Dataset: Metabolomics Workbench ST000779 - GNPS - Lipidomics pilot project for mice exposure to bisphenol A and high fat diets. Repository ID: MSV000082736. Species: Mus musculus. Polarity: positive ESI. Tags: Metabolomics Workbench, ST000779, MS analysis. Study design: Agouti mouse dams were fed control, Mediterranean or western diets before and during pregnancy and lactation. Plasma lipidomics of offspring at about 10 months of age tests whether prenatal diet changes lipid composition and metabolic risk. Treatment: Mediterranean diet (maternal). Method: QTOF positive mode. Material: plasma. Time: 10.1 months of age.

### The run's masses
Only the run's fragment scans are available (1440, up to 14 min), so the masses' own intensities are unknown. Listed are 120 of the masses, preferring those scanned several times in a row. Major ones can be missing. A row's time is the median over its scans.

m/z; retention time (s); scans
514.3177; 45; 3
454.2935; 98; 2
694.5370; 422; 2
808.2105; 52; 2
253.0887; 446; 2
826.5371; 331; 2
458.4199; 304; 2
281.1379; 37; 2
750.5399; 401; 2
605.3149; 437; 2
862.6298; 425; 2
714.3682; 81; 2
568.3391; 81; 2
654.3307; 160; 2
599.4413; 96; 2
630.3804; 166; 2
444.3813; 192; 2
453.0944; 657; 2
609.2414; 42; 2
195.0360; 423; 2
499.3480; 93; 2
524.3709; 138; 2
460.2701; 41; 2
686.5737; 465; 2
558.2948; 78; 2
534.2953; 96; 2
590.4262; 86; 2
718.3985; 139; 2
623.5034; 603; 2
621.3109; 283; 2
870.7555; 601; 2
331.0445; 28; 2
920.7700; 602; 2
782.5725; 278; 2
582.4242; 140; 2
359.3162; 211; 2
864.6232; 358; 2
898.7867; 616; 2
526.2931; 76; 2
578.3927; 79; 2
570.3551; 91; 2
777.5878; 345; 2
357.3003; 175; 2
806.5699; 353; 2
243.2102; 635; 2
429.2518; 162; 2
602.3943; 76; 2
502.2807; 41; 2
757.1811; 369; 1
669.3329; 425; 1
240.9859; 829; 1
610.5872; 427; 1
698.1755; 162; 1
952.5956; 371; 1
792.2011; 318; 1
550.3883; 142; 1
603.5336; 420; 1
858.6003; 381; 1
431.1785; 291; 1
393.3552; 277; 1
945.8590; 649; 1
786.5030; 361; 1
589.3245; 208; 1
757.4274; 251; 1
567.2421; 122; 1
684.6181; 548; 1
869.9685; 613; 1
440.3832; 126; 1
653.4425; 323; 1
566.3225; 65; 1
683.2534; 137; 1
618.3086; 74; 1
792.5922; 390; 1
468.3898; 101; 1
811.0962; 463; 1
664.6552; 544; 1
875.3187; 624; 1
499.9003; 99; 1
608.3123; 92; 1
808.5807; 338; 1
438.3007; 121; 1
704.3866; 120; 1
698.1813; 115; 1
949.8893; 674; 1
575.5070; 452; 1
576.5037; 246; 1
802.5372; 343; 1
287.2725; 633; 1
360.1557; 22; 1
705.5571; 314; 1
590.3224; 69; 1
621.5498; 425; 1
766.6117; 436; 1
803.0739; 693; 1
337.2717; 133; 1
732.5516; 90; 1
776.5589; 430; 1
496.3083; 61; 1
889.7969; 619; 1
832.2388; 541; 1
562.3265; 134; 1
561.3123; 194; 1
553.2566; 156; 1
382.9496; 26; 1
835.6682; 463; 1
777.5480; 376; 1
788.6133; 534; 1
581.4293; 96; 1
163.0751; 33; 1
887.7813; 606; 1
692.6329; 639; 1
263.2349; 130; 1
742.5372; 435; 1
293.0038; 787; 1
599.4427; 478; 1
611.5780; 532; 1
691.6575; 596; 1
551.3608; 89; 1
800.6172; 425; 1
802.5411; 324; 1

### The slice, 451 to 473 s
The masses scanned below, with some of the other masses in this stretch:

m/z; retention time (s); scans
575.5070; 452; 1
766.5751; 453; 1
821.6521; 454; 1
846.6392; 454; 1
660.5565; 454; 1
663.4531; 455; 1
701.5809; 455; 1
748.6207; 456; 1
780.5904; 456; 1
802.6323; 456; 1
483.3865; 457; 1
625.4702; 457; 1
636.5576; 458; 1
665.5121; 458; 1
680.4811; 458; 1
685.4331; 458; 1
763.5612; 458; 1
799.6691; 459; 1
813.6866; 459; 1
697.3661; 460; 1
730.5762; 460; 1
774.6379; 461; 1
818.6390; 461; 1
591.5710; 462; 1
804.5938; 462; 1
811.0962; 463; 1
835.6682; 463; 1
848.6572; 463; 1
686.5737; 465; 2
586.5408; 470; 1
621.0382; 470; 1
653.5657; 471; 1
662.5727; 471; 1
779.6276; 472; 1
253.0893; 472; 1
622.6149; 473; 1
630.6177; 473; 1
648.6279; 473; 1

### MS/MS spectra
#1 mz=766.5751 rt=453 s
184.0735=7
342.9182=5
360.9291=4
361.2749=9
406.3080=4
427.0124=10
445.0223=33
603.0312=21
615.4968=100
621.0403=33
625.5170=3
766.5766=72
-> Tentative composition C44H81NO7P+.

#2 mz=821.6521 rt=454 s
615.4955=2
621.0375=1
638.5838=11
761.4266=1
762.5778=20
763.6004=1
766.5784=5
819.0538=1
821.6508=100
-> C46H91N2NaO6P+; most likely C46H91N2O6P as [M+Na]+. No structure assigned. (p = 0.97).
Peak assignments:
- m/z 762.5778 C43H82NNaO6P+ (loss of C3H9N)
- m/z 821.6508 C46H91N2NaO6P+ (precursor)

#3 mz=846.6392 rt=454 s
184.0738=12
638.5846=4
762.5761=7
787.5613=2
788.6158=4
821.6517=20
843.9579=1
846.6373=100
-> Tentative composition C50H89NO7P+.

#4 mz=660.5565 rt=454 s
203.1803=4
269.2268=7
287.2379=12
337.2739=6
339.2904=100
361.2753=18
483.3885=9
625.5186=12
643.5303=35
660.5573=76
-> DG 18:1_20:4, C41H70O5, [M+NH4]+; diacylglycerol by its class-specific fragments.
Peak assignments:
- m/z 203.1803 C15H23+
- m/z 269.2268 C20H29+
- m/z 287.2379 C20H31O+
- m/z 337.2739 C21H37O3+
- m/z 339.2904 C21H39O3+
- m/z 361.2753 C23H37O3+
- m/z 625.5186 C41H69O4+ (loss of H2O + NH3)
- m/z 643.5303 C41H71O5+ (loss of NH3)
- m/z 660.5573 C41H74NO5+ (precursor)

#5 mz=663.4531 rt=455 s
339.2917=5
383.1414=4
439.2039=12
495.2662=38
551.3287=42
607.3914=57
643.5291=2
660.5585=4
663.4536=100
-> [M+H]+, C42H63O4P, CC(C)(C)c1ccc(OP(=O)(Oc2ccc(C(C)(C)C)cc2C(C)(C)C)Oc2ccc(C(C)(C)C)cc2C(C)(C)C)c(C(C)(C)C)c1, Tris(2,4-di-tert-butylphenyl)phosphate [level 2].
Peak assignments:
- m/z 383.1414 C22H24O4P+
- m/z 439.2039 C26H32O4P+
- m/z 495.2662 C30H40O4P+
- m/z 551.3287 C34H48O4P+
- m/z 607.3914 C38H56O4P+ (loss of C4H8)
- m/z 663.4536 C42H64O4P+ (precursor)

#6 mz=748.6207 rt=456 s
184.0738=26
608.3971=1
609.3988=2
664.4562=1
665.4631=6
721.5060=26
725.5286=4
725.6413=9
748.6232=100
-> Lipid: PC O-34:0 (C42H86NO7P, [M+H]+).
Peak assignments:
- m/z 184.0738 C5H15NO4P+
- m/z 748.6232 C42H87NO7P+ (precursor)

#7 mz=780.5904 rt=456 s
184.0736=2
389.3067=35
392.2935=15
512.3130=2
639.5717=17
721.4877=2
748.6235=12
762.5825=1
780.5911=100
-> Composition C45H83NO7P+; not identified further. (p = 0.99).
Peak assignments:
- m/z 184.0736 C5H15NO4P+
- m/z 389.3067 C25H41O3+
- m/z 512.3130 C27H47NO6P+
- m/z 639.5717 C43H75O3+
- m/z 780.5911 C45H83NO7P+ (precursor)

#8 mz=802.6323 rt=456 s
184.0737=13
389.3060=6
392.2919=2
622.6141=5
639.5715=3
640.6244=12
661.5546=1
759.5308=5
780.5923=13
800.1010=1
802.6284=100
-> PC 37:1, C45H88NO8P, [M+H]+; phosphatidylcholine by its class-specific fragments.
Peak assignments:
- m/z 184.0737 C5H15NO4P+
- m/z 389.3060 C25H41O3+
- m/z 392.2919 C20H43NO4P+
- m/z 622.6141 C40H80NO3+
- m/z 639.5715 C43H75O3+
- m/z 640.6244 C40H82NO4+
- m/z 661.5546 C38H78O6P+
- m/z 802.6284 C45H89NO8P+ (precursor)

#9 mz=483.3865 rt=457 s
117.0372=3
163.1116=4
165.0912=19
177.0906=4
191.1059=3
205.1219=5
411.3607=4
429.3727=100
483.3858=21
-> Candidate ion formulas, none certain: C29H55O3S+, score 0.29; C32H51O3+, score 0.16. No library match.

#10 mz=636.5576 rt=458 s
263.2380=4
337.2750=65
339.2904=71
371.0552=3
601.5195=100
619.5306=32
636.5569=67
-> Fragments are those of a diacylglycerol. Mass fits DG 18:1_18:2, C39H70O5, as [M+NH4]+. Chain lengths come from the fragments; sn-positions and double-bond positions are open.
Peak assignments:
- m/z 263.2380 C18H31O+
- m/z 337.2750 C21H37O3+
- m/z 339.2904 C21H39O3+
- m/z 601.5195 C39H69O4+ (loss of H2O + NH3)
- m/z 619.5306 C39H71O5+ (loss of NH3)
- m/z 636.5569 C39H74NO5+ (precursor)

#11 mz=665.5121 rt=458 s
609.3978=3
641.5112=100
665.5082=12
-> Elutes with scan 4, and the two masses fit one molecule, C41H70O5, as [M+NH4]+ there and [M+Na]+ here. So this ion is probably C41H70NaO5+.

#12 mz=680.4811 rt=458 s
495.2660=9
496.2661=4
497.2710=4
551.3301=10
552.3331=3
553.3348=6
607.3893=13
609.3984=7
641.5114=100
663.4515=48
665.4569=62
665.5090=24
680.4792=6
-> Appears at about the same time as scan 5, and the two masses fit one molecule, C42H63O4P, as [M+H]+ there and [M+NH4]+ here. That would make the ion C42H67NO4P+.

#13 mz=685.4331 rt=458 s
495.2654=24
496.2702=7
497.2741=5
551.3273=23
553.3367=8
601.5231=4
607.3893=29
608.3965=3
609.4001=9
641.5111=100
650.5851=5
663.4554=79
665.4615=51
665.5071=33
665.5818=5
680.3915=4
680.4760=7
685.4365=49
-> Comes out with scan 5, and together they fit one molecule, C42H63O4P, as [M+H]+ there and [M+Na]+ here. So this ion is probably C42H63NaO4P+.

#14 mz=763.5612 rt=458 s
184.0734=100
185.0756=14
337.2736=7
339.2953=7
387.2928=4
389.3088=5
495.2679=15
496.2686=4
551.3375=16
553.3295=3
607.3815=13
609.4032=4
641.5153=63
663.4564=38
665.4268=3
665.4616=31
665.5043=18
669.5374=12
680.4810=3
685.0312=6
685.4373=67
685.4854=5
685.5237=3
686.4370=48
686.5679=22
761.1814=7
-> A weak lead: PC 32:2;O, C40H76NO9P, [M+NH4]+. (p = 0.58).
Peak assignments:
- m/z 184.0734 C5H15NO4P+
- m/z 337.2736 C21H37O3+
- m/z 551.3375 C27H52O9P+
- m/z 669.5374 C38H74N2O5P+ (loss of C2H6O4)
- m/z 685.4854 C38H70O8P+

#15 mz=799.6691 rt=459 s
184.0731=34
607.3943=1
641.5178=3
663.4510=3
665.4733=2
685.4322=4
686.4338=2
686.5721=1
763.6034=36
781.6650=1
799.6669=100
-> Elutes with scan 2, and together they fit one molecule, C46H91N2O6P, as [M+Na]+ there and [M+H]+ here. SM 41:2;O2, C46H91N2O6P, [M+H]+; sphingomyelin by its class-specific fragments. Only the total of carbons and double bonds is known.
Peak assignments:
- m/z 184.0731 C5H15NO4P+
- m/z 799.6669 C46H92N2O6P+ (precursor)

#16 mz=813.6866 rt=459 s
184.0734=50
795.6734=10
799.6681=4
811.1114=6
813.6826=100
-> sphingomyelin; SM 42:2;O2; C47H93N2O6P; [M+H]+.
Peak assignments:
- m/z 184.0734 C5H15NO4P+
- m/z 795.6734 C47H92N2O5P+ (loss of H2O)
- m/z 799.6681 C46H92N2O6P+ (loss of CH2)
- m/z 813.6826 C47H94N2O6P+ (precursor)

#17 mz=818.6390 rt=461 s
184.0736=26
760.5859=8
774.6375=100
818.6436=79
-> Tentative composition C47H90NNaO6P+. Another ion of the same compound would help confirm this.

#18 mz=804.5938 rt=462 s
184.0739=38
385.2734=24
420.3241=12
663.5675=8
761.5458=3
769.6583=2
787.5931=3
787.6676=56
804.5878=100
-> Composition C47H83NO7P+; not identified further. (p = 0.94). Likely class: Glycerophospholipids.
Peak assignments:
- m/z 184.0739 C5H15NO4P+
- m/z 420.3241 C22H47NO4P+
- m/z 761.5458 C45H78O7P+ (loss of C2H5N)
- m/z 804.5878 C47H83NO7P+ (precursor)

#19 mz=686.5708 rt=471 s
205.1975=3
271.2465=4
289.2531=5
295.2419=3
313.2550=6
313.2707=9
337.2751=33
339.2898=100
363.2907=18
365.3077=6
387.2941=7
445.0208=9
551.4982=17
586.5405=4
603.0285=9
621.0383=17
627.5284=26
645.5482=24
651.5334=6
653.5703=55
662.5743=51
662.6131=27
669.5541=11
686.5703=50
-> Tentative composition C43H76NO5+.

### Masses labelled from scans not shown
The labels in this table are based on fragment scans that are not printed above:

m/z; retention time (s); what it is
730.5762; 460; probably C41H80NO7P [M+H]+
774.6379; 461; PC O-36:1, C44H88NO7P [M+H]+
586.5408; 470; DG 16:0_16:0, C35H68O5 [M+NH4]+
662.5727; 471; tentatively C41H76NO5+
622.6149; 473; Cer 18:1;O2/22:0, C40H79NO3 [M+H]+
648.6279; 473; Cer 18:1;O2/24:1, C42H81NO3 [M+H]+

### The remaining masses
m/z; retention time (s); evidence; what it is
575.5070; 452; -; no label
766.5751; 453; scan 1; tentatively C44H81NO7P+
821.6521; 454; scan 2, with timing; probably [M+Na]+ of the molecule that gives 799.6691 (SM 41:2;O2)
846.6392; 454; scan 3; tentatively C50H89NO7P+
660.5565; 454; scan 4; DG 18:1_20:4, C41H70O5 [M+NH4]+
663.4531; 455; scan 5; putatively Tris(2,4-di-tert-butylphenyl)phosphate, C42H63O4P [M+H]+, usually a lab contaminant
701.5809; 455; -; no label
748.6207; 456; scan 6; PC O-34:0, C42H86NO7P [M+H]+
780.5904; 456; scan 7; C45H83NO7P+
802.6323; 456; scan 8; PC 37:1, C45H88NO8P [M+H]+
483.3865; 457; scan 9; no label
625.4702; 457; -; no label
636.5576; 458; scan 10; DG 18:1_18:2, C39H70O5 [M+NH4]+
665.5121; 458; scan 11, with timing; probably [M+Na]+ of the molecule that gives 660.5565 (DG 18:1_20:4)
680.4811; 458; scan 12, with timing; probably [M+NH4]+ of the molecule that gives 663.4531 (putatively Tris(2,4-di-tert-butylphenyl)phosphate), usually a lab contaminant
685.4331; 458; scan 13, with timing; probably [M+Na]+ of the molecule that gives 663.4531 (putatively Tris(2,4-di-tert-butylphenyl)phosphate), usually a lab contaminant
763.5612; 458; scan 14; tentatively PC 32:2;O, C40H76NO9P [M+NH4]+
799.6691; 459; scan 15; SM 41:2;O2, C46H91N2O6P [M+H]+
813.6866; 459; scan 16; SM 42:2;O2, C47H93N2O6P [M+H]+
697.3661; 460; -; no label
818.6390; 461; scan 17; tentatively C47H90NNaO6P+
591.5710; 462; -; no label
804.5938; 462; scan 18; C47H83NO7P+
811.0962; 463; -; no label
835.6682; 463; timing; probably [M+Na]+ of the molecule that gives 813.6866 (SM 42:2;O2)
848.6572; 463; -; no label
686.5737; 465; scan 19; tentatively C43H76NO5+
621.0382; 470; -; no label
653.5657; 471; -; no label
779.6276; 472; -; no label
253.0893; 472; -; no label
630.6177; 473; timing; probably [M+H-H2O]+ of the molecule that gives 648.6279 (Cer 18:1;O2/24:1)

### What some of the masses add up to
- At 454 s, 2 masses probably come from one molecule, DG 18:1_20:4 (C41H70O5): 660.5565 [M+NH4]+ and 665.5121 [M+Na]+.
- At 455 s, 3 masses probably come from one molecule, putatively Tris(2,4-di-tert-butylphenyl)phosphate (C42H63O4P), usually a lab contaminant: 663.4531 [M+H]+, 685.4331 [M+Na]+ and 680.4811 [M+NH4]+.
- At 459 s, 2 masses probably come from one molecule, SM 41:2;O2 (C46H91N2O6P): 799.6691 [M+H]+ and 821.6521 [M+Na]+.
- At 459 s, 2 masses probably come from one molecule, SM 42:2;O2 (C47H93N2O6P): 813.6866 [M+H]+ and 835.6682 [M+Na]+.
- At 473 s, 2 masses probably come from one molecule, Cer 18:1;O2/24:1 (C42H81NO3): 648.6279 [M+H]+ and 630.6177 [M+H-H2O]+.